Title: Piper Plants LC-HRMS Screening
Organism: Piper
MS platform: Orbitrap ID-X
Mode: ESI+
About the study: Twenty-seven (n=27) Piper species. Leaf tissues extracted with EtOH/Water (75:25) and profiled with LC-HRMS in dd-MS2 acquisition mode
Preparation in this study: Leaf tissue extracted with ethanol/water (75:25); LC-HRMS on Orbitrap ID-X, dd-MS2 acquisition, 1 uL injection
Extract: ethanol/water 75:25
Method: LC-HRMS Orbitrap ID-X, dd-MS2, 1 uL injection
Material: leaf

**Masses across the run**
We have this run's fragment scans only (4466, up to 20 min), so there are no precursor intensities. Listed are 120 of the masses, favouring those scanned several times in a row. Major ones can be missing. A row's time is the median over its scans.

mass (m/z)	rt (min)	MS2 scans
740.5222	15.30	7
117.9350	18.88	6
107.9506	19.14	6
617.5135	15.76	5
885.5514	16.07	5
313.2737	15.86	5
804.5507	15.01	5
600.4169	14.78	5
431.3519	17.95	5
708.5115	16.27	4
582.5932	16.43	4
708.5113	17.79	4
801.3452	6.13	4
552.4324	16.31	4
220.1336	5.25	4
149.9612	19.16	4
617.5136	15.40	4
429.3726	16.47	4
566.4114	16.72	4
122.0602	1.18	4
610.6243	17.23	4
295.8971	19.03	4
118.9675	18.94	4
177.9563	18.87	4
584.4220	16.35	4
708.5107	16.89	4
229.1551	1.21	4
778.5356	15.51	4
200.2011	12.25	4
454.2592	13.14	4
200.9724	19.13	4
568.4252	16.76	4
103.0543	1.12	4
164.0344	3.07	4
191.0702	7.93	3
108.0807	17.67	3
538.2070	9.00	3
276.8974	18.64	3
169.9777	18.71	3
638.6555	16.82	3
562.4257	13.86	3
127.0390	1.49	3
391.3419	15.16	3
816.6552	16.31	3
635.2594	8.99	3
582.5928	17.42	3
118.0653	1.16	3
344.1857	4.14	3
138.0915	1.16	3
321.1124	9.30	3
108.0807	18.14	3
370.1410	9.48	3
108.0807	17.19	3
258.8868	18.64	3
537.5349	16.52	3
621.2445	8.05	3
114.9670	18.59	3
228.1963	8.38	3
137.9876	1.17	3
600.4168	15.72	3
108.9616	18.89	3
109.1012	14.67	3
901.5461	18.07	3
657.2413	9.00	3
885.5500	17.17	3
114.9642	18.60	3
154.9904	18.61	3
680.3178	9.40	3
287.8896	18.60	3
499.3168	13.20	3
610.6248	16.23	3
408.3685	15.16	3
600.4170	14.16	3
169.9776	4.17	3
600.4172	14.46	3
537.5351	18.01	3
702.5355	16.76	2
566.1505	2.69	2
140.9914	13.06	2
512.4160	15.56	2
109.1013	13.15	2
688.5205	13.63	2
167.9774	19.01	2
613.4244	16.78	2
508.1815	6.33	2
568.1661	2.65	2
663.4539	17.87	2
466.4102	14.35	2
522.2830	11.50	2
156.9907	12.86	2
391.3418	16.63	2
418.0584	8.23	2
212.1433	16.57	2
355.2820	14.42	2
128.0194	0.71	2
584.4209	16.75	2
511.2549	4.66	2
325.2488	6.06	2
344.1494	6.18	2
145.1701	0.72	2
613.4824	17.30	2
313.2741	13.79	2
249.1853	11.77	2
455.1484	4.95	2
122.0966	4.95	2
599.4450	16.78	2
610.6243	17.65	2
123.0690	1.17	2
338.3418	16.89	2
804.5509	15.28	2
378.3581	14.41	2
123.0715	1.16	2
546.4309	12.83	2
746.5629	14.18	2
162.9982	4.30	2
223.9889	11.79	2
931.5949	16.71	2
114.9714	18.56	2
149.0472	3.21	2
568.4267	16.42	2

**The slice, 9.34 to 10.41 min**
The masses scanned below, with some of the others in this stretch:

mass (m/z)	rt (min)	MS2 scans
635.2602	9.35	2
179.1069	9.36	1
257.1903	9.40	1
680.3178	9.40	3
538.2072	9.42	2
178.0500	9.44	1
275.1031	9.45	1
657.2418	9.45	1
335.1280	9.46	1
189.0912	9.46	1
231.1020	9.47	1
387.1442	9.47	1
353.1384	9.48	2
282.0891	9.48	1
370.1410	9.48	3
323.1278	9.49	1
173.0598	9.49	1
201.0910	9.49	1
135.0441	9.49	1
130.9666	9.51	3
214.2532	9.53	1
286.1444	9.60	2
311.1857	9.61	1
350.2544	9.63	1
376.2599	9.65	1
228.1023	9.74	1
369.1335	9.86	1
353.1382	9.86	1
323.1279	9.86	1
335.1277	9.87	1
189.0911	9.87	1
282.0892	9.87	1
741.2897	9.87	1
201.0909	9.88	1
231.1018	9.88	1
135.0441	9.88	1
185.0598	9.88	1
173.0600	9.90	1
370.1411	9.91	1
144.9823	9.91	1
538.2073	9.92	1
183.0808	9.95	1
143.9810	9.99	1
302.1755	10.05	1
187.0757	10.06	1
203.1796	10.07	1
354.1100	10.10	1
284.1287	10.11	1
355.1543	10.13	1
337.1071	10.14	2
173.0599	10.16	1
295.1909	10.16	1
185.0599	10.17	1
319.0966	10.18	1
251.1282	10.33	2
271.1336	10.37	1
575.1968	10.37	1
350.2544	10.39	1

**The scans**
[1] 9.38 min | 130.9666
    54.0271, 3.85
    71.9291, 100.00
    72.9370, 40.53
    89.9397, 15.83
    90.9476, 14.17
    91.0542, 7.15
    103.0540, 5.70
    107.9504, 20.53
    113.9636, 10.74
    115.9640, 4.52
Likely inorganic or metal-containing ion.

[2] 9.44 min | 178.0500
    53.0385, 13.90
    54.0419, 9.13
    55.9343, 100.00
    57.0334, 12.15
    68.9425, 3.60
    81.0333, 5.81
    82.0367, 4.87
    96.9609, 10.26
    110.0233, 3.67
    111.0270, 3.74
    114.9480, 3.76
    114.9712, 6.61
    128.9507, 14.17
Ion formula probably C9H8NO3+. Much of the strong signal is not assigned to this ion.

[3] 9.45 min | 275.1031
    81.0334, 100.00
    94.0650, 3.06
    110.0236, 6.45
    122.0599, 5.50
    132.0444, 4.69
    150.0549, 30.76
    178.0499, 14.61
Likely formula C14H14N2O4 ([M+H]+, ion C14H15N2O4+).
Assigned peaks: 81.0334: C5H5O+ | 110.0236: C5H4NO2+ | 122.0599: C7H8NO+ | 132.0444: C8H6NO+ | 150.0549: C8H8NO2+ | 178.0499: C9H8NO3+

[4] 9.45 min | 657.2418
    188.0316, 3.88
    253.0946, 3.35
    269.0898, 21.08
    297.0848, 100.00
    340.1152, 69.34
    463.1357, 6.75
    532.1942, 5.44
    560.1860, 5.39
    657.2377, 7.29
Ion formula probably C34H38N2NaO10+.
Assigned peaks: 269.0898: C13H14N2NaO3+ | 297.0848: C14H14N2NaO4+ | 340.1152: C17H19NNaO5+ | 657.2377: C34H38N2NaO10+ precursor

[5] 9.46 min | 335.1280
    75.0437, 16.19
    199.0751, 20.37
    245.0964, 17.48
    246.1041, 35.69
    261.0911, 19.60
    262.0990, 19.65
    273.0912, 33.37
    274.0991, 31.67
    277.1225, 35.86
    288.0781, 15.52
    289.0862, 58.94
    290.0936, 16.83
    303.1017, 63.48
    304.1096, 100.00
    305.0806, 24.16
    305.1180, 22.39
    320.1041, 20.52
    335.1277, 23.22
Ion formula C21H19O4+; adduct and structure open.
Assigned peaks: 75.0437: C3H7O2+ | 199.0751: C13H11O2+ | 245.0964: C18H13O+ | 246.1041: C18H14O+• | 261.0911: C18H13O2+ | 262.0990: C18H14O2+• | 273.0912: C19H13O2+ | 274.0991: C19H14O2+• | 277.1225: C19H17O2+ | 288.0781: C19H12O3+• | 289.0862: C19H13O3+ | 290.0936: C19H14O3+• | 303.1017: C20H15O3+ | 304.1096: C20H16O3+• | 305.0806: C19H13O4+ | 305.1180: C20H17O3+ | 320.1041: C20H16O4+• | 335.1277: C21H19O4+ precursor

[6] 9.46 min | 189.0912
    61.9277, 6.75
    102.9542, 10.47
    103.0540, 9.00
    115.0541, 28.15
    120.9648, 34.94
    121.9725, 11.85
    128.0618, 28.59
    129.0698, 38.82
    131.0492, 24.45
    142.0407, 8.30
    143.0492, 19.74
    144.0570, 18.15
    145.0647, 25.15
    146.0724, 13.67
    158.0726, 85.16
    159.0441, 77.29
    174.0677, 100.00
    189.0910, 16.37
Ion formula C12H13O2+; adduct and structure open. May be an in-source fragment.
Assigned peaks: 103.0540: C8H7+ | 115.0541: C9H7+ | 128.0618: C10H8+• | 129.0698: C10H9+ | 131.0492: C9H7O+ | 143.0492: C10H7O+ | 144.0570: C10H8O+• | 145.0647: C10H9O+ | 146.0724: C10H10O+• | 158.0726: C11H10O+• | 159.0441: C10H7O2+ | 174.0677: C11H10O2+• | 189.0910: C12H13O2+ precursor

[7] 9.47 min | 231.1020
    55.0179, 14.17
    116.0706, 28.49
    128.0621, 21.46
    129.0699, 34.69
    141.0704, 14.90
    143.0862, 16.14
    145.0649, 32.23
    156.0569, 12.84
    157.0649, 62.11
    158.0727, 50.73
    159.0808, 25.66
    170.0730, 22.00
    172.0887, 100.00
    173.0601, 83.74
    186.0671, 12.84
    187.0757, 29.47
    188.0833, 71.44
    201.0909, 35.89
Likely formula C14H14O3 ([M+H]+, ion C14H15O3+).
Assigned peaks: 55.0179: C3H3O+ | 128.0621: C10H8+• | 129.0699: C10H9+ | 141.0704: C11H9+ | 143.0862: C11H11+ | 145.0649: C10H9O+ | 156.0569: C11H8O+• | 157.0649: C11H9O+ | 158.0727: C11H10O+• | 159.0808: C11H11O+ | 170.0730: C12H10O+• | 172.0887: C12H12O+• | 173.0601: C11H9O2+ | 186.0671: C12H10O2+• | 187.0757: C12H11O2+ | 188.0833: C12H12O2+• | 201.0909: C13H13O2+

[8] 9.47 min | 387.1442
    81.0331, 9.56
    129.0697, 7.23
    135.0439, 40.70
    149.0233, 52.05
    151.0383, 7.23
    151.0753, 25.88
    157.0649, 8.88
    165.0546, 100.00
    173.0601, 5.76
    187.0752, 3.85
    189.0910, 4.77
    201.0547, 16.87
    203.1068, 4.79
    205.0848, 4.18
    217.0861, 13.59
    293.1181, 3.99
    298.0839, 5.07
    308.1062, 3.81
Likely formula C21H22O7 ([M+H]+, ion C21H23O7+).
Assigned peaks: 81.0331: C5H5O+ | 129.0697: C10H9+ | 135.0439: C8H7O2+ | 149.0233: C8H5O3+ | 151.0383: C8H7O3+ | 151.0753: C9H11O2+ | 157.0649: C11H9O+ | 165.0546: C9H9O3+ | 173.0601: C11H9O2+ | 189.0910: C12H13O2+ | 201.0547: C12H9O3+ | 203.1068: C13H15O2+ | 205.0848: C12H13O3+ | 217.0861: C13H13O3+
Structure candidates for C21H22O7 [M+H]+, most likely first: Magnolone, COc1ccc(C(=O)C2COC(c3ccc4c(c3)OCO4)C2CO)cc1OC 0.21 | other 0.79

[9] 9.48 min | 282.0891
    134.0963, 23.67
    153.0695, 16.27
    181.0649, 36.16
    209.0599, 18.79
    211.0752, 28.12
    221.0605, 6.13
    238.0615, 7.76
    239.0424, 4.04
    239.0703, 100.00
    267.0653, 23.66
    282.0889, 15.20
Small ions: 134.0963 C9H12N+. Tentative formulas, best first: C14H17ClNO3+, score 0.14; C13H17NO4P+, score 0.11. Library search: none.

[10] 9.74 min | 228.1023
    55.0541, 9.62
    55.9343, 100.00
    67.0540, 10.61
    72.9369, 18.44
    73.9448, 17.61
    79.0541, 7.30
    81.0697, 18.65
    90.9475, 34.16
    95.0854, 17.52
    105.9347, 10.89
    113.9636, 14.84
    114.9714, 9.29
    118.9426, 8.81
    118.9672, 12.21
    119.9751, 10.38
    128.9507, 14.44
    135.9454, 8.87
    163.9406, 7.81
Ion formula probably C14H14NO2+. This ion alone may not settle the call. Much of the strong signal is not assigned to this ion.

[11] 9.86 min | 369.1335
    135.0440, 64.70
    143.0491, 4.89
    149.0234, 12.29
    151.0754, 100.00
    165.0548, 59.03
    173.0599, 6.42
Ion formula C21H21O6+; adduct and structure open.
Assigned peaks: 135.0440: C8H7O2+ | 143.0491: C10H7O+ | 149.0234: C8H5O3+ | 151.0754: C9H11O2+ | 165.0548: C9H9O3+ | 173.0599: C11H9O2+

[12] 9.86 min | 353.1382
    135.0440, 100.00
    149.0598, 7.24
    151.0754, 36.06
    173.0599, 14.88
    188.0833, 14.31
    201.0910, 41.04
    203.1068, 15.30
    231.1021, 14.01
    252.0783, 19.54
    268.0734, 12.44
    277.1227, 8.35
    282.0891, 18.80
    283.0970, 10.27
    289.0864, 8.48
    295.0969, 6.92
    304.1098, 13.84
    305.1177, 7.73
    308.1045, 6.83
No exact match. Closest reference: eudesmin, COc1ccc(C2OCC3C(c4ccc(OC)c(OC)c4)OCC23)cc1OC ([M+H-H2O]+ 369.1697), shifted by -16.0313 (-CH4). 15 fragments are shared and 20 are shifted. That gives C21H21O5+. The link is tentative.
Assigned peaks: 135.0440: C8H7O2+ | 149.0598: C9H9O2+ | 151.0754: C9H11O2+ | 173.0599: C11H9O2+ | 188.0833: C12H12O2+• | 201.0910: C13H13O2+ | 203.1068: C13H15O2+ | 231.1021: C14H15O3+ | 252.0783: C16H12O3+• | 268.0734: C16H12O4+• | 277.1227: C19H17O2+ | 282.0891: C17H14O4+• | 283.0970: C17H15O4+ | 289.0864: C19H13O3+ | 295.0969: C18H15O4+ | 304.1098: C20H16O3+• | 305.1177: C20H17O3+

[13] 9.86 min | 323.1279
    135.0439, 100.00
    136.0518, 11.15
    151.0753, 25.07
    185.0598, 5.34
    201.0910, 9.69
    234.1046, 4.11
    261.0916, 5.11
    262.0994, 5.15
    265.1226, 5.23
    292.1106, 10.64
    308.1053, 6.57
Ion formula C20H19O4+; adduct and structure open. May be an in-source fragment.
Assigned peaks: 135.0439: C8H7O2+ | 136.0518: C8H8O2+• | 151.0753: C9H11O2+ | 185.0598: C12H9O2+ | 201.0910: C13H13O2+ | 261.0916: C18H13O2+ | 265.1226: C18H17O2+

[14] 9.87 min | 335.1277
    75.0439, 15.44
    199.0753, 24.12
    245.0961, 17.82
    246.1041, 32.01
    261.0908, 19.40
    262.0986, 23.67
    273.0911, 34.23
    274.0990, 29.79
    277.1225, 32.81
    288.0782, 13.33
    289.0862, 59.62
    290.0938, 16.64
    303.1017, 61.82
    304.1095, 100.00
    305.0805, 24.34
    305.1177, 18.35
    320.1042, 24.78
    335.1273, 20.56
Ion formula C21H19O4+; adduct and structure open.
Assigned peaks: 75.0439: C3H7O2+ | 199.0753: C13H11O2+ | 245.0961: C18H13O+ | 246.1041: C18H14O+• | 261.0908: C18H13O2+ | 262.0986: C18H14O2+• | 273.0911: C19H13O2+ | 274.0990: C19H14O2+• | 277.1225: C19H17O2+ | 288.0782: C19H12O3+• | 289.0862: C19H13O3+ | 290.0938: C19H14O3+• | 303.1017: C20H15O3+ | 304.1095: C20H16O3+• | 305.0805: C19H13O4+ | 305.1177: C20H17O3+ | 320.1042: C20H16O4+• | 335.1273: C21H19O4+ precursor

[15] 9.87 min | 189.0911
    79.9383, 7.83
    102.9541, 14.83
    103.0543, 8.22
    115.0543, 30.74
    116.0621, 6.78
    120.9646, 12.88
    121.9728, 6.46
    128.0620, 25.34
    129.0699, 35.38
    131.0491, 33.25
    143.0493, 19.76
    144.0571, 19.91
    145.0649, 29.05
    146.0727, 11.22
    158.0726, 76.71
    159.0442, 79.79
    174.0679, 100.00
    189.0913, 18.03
Ion formula C12H13O2+; adduct and structure open. May be an in-source fragment.
Assigned peaks: 103.0543: C8H7+ | 115.0543: C9H7+ | 128.0620: C10H8+• | 129.0699: C10H9+ | 131.0491: C9H7O+ | 143.0493: C10H7O+ | 144.0571: C10H8O+• | 145.0649: C10H9O+ | 146.0727: C10H10O+• | 158.0726: C11H10O+• | 159.0442: C10H7O2+ | 174.0679: C11H10O2+• | 189.0913: C12H13O2+ precursor

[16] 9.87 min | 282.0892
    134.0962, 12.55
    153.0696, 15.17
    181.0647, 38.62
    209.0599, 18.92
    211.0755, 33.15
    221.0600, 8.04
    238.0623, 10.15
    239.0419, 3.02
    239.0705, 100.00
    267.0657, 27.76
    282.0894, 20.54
Small ions: 134.0962 C9H12N+. Tentative formulas, best first: C14H17ClNO3+, score 0.13. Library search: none.

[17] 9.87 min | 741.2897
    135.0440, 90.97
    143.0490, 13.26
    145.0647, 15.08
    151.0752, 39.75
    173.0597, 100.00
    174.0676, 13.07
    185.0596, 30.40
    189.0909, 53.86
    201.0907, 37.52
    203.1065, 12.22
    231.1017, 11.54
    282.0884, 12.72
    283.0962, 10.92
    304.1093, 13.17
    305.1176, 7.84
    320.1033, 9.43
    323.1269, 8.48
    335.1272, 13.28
Ion formula C42H45O12+; adduct and structure open.
Assigned peaks: 135.0440: C8H7O2+ | 143.0490: C10H7O+ | 145.0647: C10H9O+ | 151.0752: C9H11O2+ | 173.0597: C11H9O2+ | 174.0676: C11H10O2+• | 185.0596: C12H9O2+ | 189.0909: C12H13O2+ | 201.0907: C13H13O2+ | 203.1065: C13H15O2+ | 231.1017: C14H15O3+ | 282.0884: C17H14O4+• | 283.0962: C17H15O4+ | 304.1093: C20H16O3+• | 305.1176: C20H17O3+ | 323.1269: C20H19O4+ | 335.1272: C21H19O4+

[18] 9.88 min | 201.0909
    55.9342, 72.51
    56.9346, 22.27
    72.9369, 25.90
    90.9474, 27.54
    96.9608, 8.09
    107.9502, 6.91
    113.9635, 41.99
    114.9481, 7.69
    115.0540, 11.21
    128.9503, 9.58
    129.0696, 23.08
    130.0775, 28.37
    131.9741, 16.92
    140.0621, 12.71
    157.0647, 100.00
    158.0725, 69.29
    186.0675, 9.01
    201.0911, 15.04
Ion formula C13H13O2+; adduct and structure open. May be an in-source fragment.
Assigned peaks: 115.0540: C9H7+ | 129.0696: C10H9+ | 130.0775: C10H10+• | 140.0621: C11H8+• | 157.0647: C11H9O+ | 158.0725: C11H10O+• | 201.0911: C13H13O2+ precursor

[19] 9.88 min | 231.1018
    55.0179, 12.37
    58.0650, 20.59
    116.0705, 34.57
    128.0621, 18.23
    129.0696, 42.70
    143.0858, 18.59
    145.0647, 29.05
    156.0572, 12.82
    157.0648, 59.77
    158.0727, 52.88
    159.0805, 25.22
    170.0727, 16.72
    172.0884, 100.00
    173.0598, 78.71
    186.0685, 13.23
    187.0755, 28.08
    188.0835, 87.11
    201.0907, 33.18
Likely formula C14H14O3 ([M+H]+, ion C14H15O3+).
Assigned peaks: 55.0179: C3H3O+ | 128.0621: C10H8+• | 129.0696: C10H9+ | 143.0858: C11H11+ | 145.0647: C10H9O+ | 156.0572: C11H8O+• | 157.0648: C11H9O+ | 158.0727: C11H10O+• | 159.0805: C11H11O+ | 170.0727: C12H10O+• | 172.0884: C12H12O+• | 173.0598: C11H9O2+ | 187.0755: C12H11O2+ | 188.0835: C12H12O2+• | 201.0907: C13H13O2+

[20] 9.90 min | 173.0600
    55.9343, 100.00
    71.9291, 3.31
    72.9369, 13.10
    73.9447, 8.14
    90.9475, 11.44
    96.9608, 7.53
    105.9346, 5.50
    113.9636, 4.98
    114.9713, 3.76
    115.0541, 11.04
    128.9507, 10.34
Ion formula probably C11H9O2+. May be an in-source fragment. Much of the strong signal is not assigned to this ion.

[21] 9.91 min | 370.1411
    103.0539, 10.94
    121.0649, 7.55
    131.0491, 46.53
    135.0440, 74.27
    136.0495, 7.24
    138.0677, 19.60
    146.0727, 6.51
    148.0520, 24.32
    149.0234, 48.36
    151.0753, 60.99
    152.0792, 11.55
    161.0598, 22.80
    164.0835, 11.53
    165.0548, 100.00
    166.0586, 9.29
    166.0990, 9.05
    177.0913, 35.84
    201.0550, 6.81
Likely calcium adduct ion: CaC15H26N2O6+.

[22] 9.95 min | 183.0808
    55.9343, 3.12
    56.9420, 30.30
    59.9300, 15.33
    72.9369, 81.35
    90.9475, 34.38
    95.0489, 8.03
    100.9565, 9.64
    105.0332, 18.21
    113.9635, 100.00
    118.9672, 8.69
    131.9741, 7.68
Likely inorganic or metal-containing ion.

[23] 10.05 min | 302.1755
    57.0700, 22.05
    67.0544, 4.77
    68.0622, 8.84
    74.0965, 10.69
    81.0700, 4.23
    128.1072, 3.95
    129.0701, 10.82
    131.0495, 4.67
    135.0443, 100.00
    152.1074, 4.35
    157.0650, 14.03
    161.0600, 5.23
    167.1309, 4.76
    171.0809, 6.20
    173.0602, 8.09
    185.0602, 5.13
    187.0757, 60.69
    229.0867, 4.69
Level 3: related to the [M+H]+ ion of 4,5-Dihydropiperlonguminine, CC(C)CNC(=O)C=CCCc1ccc2c(c1)OCO2, with +C2H2 (+26.0157 Da). (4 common, 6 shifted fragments) Formula C18H23NO3, [M+H]+. The scaffold is a hypothesis.
Assigned peaks: 57.0700: C4H9+ | 74.0965: C4H12N+ | 81.0700: C6H9+ | 128.1072: C7H14NO+ | 135.0443: C8H7O2+ | 161.0600: C10H9O2+ | 171.0809: C12H11O+ | 187.0757: C12H11O2+

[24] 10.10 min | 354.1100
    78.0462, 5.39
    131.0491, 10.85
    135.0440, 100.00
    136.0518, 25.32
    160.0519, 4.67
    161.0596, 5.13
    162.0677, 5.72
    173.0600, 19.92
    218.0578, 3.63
Tentative formulas, best first: C17H21ClNO5+, score 0.16. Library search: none.

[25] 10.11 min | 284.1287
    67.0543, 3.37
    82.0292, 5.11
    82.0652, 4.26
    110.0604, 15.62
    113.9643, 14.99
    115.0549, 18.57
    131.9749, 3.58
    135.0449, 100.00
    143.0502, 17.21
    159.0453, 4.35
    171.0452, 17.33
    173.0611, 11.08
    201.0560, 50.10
Small ions: 110.0604 C6H8NO+, 82.0292 C4H4NO+. No formula scored well. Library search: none.

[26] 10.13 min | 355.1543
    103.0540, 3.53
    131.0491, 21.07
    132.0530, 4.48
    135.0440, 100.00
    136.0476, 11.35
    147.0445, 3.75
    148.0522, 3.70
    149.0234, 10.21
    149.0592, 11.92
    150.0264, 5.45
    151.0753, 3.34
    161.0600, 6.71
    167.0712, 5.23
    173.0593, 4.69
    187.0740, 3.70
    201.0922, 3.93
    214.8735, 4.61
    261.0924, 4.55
Likely formula C21H22O5 ([M+H]+, ion C21H23O5+).
Assigned peaks: 131.0491: C9H7O+ | 135.0440: C8H7O2+ | 149.0234: C8H5O3+ | 149.0592: C9H9O2+ | 161.0600: C10H9O2+ | 173.0593: C11H9O2+
Structure candidates for C21H22O5 [M+H]+, most likely first: isofutoquinol A, C=CCC12C(=O)C=C(OC)C3(OC)C1C3(C)C2c1ccc2c(c1)OCO2 0.10 | C=CCC12C=C(OC)C(=O)C=C1OC(Cc1ccc3c(c1)OCO3)C2C 0.03 | other 0.87

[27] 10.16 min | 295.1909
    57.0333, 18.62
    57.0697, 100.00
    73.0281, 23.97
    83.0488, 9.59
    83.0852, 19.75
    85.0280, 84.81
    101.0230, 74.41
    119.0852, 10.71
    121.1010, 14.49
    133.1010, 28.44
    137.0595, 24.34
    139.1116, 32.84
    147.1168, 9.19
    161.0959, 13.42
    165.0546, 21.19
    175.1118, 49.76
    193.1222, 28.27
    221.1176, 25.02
Ion formula C17H27O4+; adduct and structure open.
Assigned peaks: 57.0333: C3H5O+ | 57.0697: C4H9+ | 73.0281: C3H5O2+ | 83.0488: C5H7O+ | 83.0852: C6H11+ | 85.0280: C4H5O2+ | 101.0230: C4H5O3+ | 119.0852: C9H11+ | 121.1010: C9H13+ | 133.1010: C10H13+ | 137.0595: C8H9O2+ | 139.1116: C9H15O+ | 147.1168: C11H15+ | 161.0959: C11H13O+ | 165.0546: C9H9O3+ | 175.1118: C12H15O+ | 193.1222: C12H17O2+ | 221.1176: C13H17O3+

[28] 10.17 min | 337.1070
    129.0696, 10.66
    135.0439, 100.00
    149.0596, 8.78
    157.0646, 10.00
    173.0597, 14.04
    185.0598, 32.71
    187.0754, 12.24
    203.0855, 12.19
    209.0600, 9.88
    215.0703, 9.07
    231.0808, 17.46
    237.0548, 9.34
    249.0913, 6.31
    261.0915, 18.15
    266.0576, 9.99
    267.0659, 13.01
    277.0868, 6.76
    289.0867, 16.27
Neutral formula C20H18O6 ([M+H-H2O]+); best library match Sesamin, SMILES c1cc2c(cc1C1OCC3C(c4ccc5c(c4)OCO5)OCC13)OCO2.
Assigned peaks: 129.0696: C10H9+ | 135.0439: C8H7O2+ | 149.0596: C9H9O2+ | 157.0646: C11H9O+ | 173.0597: C11H9O2+ | 185.0598: C12H9O2+ | 187.0754: C12H11O2+ | 203.0855: C16H11+ | 209.0600: C14H9O2+ | 215.0703: C13H11O3+ | 231.0808: C17H11O+ | 237.0548: C15H9O3+ | 249.0913: C17H13O2+ | 261.0915: C18H13O2+ | 267.0659: C16H11O4+ | 289.0867: C19H13O3+

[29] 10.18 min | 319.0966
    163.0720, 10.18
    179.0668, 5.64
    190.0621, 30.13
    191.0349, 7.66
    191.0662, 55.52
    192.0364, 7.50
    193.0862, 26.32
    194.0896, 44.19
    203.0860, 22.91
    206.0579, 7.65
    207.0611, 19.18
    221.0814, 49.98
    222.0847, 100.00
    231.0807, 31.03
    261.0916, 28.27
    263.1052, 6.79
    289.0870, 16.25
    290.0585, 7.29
Ion formula probably C20H15O4+. Much of the strong signal is not assigned to this ion.

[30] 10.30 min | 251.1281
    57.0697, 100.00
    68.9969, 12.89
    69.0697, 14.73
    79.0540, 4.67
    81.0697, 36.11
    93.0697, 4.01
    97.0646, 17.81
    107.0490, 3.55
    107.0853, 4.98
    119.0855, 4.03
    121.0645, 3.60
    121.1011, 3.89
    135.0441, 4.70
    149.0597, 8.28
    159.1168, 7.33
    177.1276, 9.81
Likely formula C14H18O4 ([M+H]+, ion C14H19O4+).
Assigned peaks: 57.0697: C4H9+ | 68.9969: C3HO2+ | 69.0697: C5H9+ | 79.0540: C6H7+ | 81.0697: C6H9+ | 93.0697: C7H9+ | 97.0646: C6H9O+ | 107.0853: C8H11+ | 119.0855: C9H11+ | 135.0441: C8H7O2+ | 149.0597: C9H9O2+ | 159.1168: C12H15+ | 177.1276: C12H17O+
Structure candidates for C14H18O4 [M+H]+, most likely first: 3,6-ditert-butylfuro[3,2-b]furan-2,5-dione, CC(C)(C)C1=C2OC(=O)C(C(C)(C)C)=C2OC1=O 0.10 | 1,4-ditert-butylfuro[3,4-c]furan-3,6-dione, CC(C)(C)C1=C2C(=O)OC(C(C)(C)C)=C2C(=O)O1 0.07 | C=CC1(C)COC(=O)C12OC(C(C)CC)=CC2=O 0.06 | other 0.77

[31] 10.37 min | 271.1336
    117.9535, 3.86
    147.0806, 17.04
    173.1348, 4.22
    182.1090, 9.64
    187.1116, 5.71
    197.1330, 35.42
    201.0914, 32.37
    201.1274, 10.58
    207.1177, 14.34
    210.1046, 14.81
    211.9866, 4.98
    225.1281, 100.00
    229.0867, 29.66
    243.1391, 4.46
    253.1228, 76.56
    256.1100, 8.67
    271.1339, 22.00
Ion formula C17H19O3+; adduct and structure open.
Assigned peaks: 147.0806: C10H11O+ | 187.1116: C13H15O+ | 197.1330: C15H17+ | 201.0914: C13H13O2+ | 201.1274: C14H17O+ | 210.1046: C15H14O+• | 225.1281: C16H17O+ | 253.1228: C17H17O2+ | 271.1339: C17H19O3+ precursor

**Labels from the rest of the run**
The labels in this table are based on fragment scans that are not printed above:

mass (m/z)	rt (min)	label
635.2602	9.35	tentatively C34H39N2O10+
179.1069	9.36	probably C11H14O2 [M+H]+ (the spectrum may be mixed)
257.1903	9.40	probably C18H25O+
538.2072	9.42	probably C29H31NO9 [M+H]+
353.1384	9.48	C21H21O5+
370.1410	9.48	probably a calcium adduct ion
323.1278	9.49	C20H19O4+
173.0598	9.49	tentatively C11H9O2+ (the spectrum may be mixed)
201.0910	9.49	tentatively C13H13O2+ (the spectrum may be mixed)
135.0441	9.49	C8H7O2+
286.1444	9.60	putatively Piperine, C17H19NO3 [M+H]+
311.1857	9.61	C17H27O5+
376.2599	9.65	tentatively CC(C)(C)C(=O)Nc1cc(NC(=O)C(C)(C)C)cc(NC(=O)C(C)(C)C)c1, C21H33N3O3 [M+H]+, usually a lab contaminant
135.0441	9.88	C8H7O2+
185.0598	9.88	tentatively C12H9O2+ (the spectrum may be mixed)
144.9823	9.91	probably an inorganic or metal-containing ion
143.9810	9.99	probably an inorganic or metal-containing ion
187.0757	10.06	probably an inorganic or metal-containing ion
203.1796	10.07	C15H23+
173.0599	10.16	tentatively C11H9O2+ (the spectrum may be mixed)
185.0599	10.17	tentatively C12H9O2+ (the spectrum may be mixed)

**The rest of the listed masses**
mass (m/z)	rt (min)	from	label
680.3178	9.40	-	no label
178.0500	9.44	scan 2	tentatively C9H8NO3+ (the spectrum may be mixed)
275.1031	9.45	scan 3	probably C14H14N2O4 [M+H]+
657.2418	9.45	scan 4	tentatively C34H38N2NaO10+
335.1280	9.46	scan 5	C21H19O4+
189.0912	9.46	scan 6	C12H13O2+
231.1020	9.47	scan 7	probably C14H14O3 [M+H]+
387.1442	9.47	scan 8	probably C21H22O7 [M+H]+
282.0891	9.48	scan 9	no label
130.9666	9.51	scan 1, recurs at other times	probably an inorganic or metal-containing ion (perhaps background, or a peak's tail)
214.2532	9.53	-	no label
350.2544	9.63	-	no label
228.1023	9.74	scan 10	tentatively C14H14NO2+ (the spectrum may be mixed)
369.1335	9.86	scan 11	C21H21O6+
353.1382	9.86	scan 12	C21H21O5+
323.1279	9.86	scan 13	C20H19O4+
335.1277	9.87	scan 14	C21H19O4+
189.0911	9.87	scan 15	C12H13O2+
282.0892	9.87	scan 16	no label
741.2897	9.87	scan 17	C42H45O12+
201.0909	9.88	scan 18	probably C13H13O2+
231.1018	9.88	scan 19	probably C14H14O3 [M+H]+
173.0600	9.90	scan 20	tentatively C11H9O2+ (the spectrum may be mixed)
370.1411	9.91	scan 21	probably a calcium adduct ion
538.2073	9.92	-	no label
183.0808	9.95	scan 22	probably an inorganic or metal-containing ion
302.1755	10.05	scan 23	probably C18H23NO3 [M+H]+
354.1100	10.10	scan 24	no label
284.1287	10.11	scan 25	no label
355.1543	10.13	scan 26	probably C21H22O5 [M+H]+
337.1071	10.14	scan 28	putatively Sesamin, C20H18O6 [M+H-H2O]+
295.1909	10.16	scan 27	C17H27O4+
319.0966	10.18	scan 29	tentatively C20H15O4+ (the spectrum may be mixed)
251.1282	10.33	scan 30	probably C14H18O4 [M+H]+
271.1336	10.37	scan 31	C17H19O3+
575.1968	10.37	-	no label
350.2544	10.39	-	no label